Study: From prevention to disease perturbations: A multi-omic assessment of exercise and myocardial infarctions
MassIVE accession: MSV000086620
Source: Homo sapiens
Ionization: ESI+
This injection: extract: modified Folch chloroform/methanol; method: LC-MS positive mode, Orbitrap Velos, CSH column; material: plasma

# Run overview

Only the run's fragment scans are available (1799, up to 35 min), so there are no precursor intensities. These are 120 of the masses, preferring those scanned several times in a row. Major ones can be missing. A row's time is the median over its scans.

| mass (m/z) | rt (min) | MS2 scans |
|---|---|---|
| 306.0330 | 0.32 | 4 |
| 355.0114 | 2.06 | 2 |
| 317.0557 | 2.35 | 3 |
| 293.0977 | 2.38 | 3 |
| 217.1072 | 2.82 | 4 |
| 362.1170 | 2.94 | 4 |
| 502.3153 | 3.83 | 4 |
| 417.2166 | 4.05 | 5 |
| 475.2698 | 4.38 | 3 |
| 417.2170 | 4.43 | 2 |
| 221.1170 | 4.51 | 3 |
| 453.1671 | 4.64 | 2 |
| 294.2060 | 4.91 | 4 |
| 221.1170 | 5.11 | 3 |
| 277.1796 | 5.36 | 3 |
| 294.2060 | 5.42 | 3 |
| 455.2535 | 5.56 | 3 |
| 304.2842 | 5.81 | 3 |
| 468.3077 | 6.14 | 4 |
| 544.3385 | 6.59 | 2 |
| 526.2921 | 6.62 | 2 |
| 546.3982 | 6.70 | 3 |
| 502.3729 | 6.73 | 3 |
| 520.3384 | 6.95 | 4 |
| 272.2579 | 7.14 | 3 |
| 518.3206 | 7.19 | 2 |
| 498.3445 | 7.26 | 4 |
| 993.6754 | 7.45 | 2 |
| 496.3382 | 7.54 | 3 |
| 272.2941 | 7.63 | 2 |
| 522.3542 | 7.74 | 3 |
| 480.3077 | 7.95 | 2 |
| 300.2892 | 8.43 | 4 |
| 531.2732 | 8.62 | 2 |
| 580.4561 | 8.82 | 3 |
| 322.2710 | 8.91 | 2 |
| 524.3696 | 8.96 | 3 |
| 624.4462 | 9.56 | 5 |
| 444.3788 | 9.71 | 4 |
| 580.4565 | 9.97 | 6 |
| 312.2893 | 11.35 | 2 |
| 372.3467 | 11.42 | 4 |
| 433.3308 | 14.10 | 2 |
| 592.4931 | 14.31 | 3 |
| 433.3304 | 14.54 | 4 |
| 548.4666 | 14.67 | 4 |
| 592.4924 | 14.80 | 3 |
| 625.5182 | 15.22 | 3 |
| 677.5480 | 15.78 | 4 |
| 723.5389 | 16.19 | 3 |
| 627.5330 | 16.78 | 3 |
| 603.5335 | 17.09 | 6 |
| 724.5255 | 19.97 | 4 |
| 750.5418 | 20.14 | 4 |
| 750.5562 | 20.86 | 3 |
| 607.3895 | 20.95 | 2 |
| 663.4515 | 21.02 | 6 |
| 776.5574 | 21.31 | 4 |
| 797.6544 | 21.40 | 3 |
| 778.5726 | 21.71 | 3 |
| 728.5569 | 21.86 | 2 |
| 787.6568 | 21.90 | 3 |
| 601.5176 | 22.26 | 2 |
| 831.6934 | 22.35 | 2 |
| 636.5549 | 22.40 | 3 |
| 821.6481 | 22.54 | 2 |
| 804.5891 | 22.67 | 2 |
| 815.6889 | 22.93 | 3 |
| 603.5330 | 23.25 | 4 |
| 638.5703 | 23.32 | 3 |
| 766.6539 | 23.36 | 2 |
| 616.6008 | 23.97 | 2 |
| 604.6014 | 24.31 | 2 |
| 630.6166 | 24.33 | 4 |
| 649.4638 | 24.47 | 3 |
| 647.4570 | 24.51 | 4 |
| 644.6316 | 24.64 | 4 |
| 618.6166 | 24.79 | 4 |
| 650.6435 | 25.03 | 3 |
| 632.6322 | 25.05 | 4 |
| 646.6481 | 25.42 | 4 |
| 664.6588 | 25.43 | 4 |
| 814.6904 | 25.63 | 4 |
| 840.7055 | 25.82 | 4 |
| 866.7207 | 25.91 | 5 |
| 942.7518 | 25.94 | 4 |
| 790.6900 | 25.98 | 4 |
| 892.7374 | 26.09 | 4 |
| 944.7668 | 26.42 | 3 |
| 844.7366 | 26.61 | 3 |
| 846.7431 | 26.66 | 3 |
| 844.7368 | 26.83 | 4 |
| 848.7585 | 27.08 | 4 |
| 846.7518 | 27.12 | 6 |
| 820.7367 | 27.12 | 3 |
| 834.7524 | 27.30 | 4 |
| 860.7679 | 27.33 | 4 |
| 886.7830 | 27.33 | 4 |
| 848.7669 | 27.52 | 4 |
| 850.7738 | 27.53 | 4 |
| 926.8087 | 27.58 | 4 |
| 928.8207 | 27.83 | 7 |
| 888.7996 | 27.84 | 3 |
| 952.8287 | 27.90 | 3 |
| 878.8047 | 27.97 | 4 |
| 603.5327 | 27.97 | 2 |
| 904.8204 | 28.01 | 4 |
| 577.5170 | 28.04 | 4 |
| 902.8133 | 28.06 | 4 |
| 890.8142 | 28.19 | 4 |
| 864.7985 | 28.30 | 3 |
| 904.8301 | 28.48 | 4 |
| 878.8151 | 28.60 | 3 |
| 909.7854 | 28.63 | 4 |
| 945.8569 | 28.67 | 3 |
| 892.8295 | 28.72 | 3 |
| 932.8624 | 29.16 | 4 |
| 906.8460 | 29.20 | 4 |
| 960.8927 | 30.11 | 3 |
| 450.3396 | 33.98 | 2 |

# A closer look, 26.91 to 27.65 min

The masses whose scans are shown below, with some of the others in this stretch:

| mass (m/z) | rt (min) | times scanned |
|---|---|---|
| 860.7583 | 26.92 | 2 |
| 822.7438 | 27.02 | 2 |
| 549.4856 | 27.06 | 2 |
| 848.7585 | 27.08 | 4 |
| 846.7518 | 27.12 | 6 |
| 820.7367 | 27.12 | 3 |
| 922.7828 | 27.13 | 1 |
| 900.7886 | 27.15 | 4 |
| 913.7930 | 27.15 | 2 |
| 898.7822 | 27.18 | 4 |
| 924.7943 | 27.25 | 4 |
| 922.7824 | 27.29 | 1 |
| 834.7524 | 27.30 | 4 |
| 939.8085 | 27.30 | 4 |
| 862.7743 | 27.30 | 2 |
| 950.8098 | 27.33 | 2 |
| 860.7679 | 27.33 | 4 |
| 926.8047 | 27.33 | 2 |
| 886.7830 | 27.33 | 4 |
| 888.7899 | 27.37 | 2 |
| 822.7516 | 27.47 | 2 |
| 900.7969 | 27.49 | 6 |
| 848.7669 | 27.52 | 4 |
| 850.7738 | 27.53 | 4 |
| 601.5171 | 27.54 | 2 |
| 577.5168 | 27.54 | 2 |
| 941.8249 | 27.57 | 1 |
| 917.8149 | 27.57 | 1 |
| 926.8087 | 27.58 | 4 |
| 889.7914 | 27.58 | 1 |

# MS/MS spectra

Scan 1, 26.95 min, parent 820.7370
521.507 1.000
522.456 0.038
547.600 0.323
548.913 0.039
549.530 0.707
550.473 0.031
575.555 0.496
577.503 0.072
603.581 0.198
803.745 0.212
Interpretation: Best ion formula, uncertain: C51H98NO6+.

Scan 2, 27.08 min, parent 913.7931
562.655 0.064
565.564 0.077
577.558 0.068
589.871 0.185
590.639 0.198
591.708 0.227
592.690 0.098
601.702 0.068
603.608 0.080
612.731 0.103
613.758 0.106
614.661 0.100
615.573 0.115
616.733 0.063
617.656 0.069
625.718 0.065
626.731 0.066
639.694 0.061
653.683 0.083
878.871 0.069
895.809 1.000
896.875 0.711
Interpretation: Best ion formula, uncertain: C57H105N2O6+. Another ion of the same compound would help confirm this.

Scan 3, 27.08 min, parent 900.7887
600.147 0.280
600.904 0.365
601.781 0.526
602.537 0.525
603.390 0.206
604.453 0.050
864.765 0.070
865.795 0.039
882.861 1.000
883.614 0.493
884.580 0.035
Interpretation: Best ion formula, uncertain: C57H104NO6+. What was isolated is the M+2 isotope of that ion.

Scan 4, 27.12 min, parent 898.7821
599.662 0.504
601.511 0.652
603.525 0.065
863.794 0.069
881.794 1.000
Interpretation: Best ion formula, uncertain: C57H104NO6+.

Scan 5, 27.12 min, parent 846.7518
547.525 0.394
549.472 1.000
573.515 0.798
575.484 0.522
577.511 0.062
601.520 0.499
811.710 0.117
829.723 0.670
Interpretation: Best ion formula, uncertain: C53H100NO6+.

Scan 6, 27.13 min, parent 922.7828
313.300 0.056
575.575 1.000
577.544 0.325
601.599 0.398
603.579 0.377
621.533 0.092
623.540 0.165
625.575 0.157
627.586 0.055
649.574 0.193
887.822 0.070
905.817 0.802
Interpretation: Best ion formula, uncertain: C59H104NO6+. (p = 0.88). Likely class: Glycerolipids.
Peak assignments:
m/z 575.575 C39H75O2+
m/z 623.540 C42H71O3+
m/z 625.575 C39H77O5+
m/z 627.586 C46H75+
m/z 649.574 C41H77O5+

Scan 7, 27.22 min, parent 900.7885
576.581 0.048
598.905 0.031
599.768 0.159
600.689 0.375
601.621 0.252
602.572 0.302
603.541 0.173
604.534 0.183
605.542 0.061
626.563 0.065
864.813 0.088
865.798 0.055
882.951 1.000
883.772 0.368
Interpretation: Best ion formula, uncertain: C57H104NO6+. What was isolated is the M+2 isotope of that ion.

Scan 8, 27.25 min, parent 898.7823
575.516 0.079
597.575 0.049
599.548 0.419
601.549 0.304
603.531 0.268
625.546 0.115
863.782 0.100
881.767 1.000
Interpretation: Best ion formula, uncertain: C57H104NO6+. This scan alone may not settle the call.

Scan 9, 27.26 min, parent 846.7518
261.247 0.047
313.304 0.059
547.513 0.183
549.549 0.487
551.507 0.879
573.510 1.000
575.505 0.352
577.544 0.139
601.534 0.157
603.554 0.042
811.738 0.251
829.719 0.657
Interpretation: Best ion formula, uncertain: C53H100NO6+.

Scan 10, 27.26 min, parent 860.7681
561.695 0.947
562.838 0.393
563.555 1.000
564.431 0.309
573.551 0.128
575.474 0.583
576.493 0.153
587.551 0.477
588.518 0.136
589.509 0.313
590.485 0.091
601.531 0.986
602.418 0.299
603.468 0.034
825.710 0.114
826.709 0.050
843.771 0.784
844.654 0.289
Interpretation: Best ion formula, uncertain: C54H102NO6+.

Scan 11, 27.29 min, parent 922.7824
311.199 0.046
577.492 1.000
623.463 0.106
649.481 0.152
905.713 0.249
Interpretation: Best ion formula, uncertain: C59H104NO6+. This scan alone may not settle the call. Some main peaks are unassigned, so the spectrum may be mixed.

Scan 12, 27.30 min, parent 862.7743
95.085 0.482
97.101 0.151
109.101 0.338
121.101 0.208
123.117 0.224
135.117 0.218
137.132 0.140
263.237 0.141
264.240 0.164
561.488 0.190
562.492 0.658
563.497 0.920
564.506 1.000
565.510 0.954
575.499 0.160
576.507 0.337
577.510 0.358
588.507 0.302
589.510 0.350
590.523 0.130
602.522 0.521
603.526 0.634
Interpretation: Best ion formula, uncertain: C54H102NO6+. What was isolated is the M+2 isotope of that ion.

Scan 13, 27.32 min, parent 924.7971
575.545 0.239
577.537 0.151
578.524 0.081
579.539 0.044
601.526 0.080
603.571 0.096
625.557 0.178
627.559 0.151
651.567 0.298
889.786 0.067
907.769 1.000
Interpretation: Ion formula C59H106NO6+; adduct and structure open. This scan alone may not settle the call.

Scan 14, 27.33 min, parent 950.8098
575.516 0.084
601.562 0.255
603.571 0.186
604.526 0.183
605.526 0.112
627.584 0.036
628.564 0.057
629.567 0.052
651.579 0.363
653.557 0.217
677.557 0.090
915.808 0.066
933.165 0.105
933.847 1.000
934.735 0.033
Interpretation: Best ion formula, uncertain: C61H106NO6+. What was isolated is the M+2 isotope of that ion.

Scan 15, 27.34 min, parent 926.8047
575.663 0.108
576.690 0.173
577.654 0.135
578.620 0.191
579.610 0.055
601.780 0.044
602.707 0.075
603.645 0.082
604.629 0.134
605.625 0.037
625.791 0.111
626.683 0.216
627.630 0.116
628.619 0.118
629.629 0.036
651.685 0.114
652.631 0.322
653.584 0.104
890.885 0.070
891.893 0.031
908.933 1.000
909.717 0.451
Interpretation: Best ion formula, uncertain: C59H106NO6+. What was isolated is the M+2 isotope of that ion.

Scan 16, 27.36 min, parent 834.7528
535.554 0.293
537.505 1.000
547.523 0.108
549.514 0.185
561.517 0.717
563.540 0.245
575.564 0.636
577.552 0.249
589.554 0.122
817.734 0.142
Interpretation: Ion formula C52H100NO6+; adduct and structure open. This scan alone may not settle the call.

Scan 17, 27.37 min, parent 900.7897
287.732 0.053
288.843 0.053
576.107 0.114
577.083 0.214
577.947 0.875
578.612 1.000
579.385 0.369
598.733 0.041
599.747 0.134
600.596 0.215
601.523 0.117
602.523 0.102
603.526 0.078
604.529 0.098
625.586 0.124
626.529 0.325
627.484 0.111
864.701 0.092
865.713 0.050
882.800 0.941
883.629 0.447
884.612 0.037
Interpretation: Best ion formula, uncertain: C57H104NO6+. What was isolated is the M+2 isotope of that ion.

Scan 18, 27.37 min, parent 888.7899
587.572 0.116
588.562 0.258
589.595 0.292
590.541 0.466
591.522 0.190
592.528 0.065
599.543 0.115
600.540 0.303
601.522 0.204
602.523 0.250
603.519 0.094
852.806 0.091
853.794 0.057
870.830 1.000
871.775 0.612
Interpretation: Best ion formula, uncertain: C56H104NO6+. What was isolated is the M+2 isotope of that ion.

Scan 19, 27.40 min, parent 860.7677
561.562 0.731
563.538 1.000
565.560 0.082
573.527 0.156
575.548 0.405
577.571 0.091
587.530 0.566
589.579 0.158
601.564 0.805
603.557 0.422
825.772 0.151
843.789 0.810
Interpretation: Best ion formula, uncertain: C54H102NO6+.

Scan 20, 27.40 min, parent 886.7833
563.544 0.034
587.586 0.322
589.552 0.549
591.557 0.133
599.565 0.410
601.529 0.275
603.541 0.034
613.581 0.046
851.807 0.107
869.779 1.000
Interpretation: Best ion formula, uncertain: C56H104NO6+.

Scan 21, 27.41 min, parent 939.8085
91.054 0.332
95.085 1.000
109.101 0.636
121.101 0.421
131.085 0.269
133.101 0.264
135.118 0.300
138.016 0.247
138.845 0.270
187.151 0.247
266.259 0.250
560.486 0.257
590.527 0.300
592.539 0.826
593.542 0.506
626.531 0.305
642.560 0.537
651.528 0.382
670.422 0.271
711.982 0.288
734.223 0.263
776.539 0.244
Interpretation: Best ion formula, uncertain: C59H107N2O6+. Another ion of the same compound would help confirm this. (p = 0.72).
Peak assignments:
m/z 91.054 C7H7+
m/z 95.085 C7H11+
m/z 109.101 C8H13+
m/z 121.101 C9H13+
m/z 131.085 C10H11+
m/z 133.101 C10H13+
m/z 135.118 C10H15+
m/z 560.486 C32H66NO6+
m/z 593.542 C40H69N2O+
m/z 642.560 C42H74O4+•
m/z 651.528 C38H71N2O6+

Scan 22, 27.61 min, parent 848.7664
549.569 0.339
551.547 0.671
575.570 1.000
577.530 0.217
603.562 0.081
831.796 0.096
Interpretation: Ion formula C53H102NO6+; adduct and structure open. This scan alone may not settle the call.

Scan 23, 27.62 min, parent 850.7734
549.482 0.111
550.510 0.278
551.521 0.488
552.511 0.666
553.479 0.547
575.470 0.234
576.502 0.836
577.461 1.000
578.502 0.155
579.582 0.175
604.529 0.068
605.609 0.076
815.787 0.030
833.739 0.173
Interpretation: Best ion formula, uncertain: C53H102NO6+. What was isolated is the M+2 isotope of that ion.

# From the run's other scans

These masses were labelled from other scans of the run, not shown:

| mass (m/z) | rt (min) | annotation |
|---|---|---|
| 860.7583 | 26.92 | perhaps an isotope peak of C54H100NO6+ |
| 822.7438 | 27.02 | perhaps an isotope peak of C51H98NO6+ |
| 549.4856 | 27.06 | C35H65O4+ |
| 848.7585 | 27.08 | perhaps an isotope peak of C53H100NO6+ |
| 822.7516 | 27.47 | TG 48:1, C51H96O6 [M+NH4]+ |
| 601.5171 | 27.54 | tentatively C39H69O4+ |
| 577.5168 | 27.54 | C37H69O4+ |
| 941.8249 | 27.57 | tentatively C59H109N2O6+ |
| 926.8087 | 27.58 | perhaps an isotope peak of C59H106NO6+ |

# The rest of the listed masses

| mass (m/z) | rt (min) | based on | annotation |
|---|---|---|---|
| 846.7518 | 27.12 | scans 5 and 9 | tentatively C53H100NO6+ |
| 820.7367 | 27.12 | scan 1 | tentatively C51H98NO6+ |
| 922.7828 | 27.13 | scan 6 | tentatively C59H104NO6+ |
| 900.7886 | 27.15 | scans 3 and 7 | perhaps an isotope peak of C57H104NO6+ |
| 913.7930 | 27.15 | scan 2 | tentatively C57H105N2O6+ |
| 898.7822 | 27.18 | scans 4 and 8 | tentatively C57H104NO6+ |
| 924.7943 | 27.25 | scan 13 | probably C59H106NO6+ |
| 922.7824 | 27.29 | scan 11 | tentatively C59H104NO6+ (the spectrum may be mixed) |
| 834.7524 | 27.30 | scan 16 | probably C52H100NO6+ |
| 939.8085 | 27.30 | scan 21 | tentatively C59H107N2O6+ |
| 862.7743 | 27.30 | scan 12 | perhaps an isotope peak of C54H102NO6+ |
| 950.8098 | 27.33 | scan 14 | perhaps an isotope peak of C61H106NO6+ |
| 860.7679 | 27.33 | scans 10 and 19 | tentatively C54H102NO6+ |
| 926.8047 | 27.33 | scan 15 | perhaps an isotope peak of C59H106NO6+ |
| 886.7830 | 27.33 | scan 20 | tentatively C56H104NO6+ |
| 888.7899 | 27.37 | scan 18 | perhaps an isotope peak of C56H104NO6+ |
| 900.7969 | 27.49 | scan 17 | perhaps an isotope peak of C57H104NO6+ |
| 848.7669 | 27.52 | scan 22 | probably C53H102NO6+ |
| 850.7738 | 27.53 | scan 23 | perhaps an isotope peak of C53H102NO6+ |
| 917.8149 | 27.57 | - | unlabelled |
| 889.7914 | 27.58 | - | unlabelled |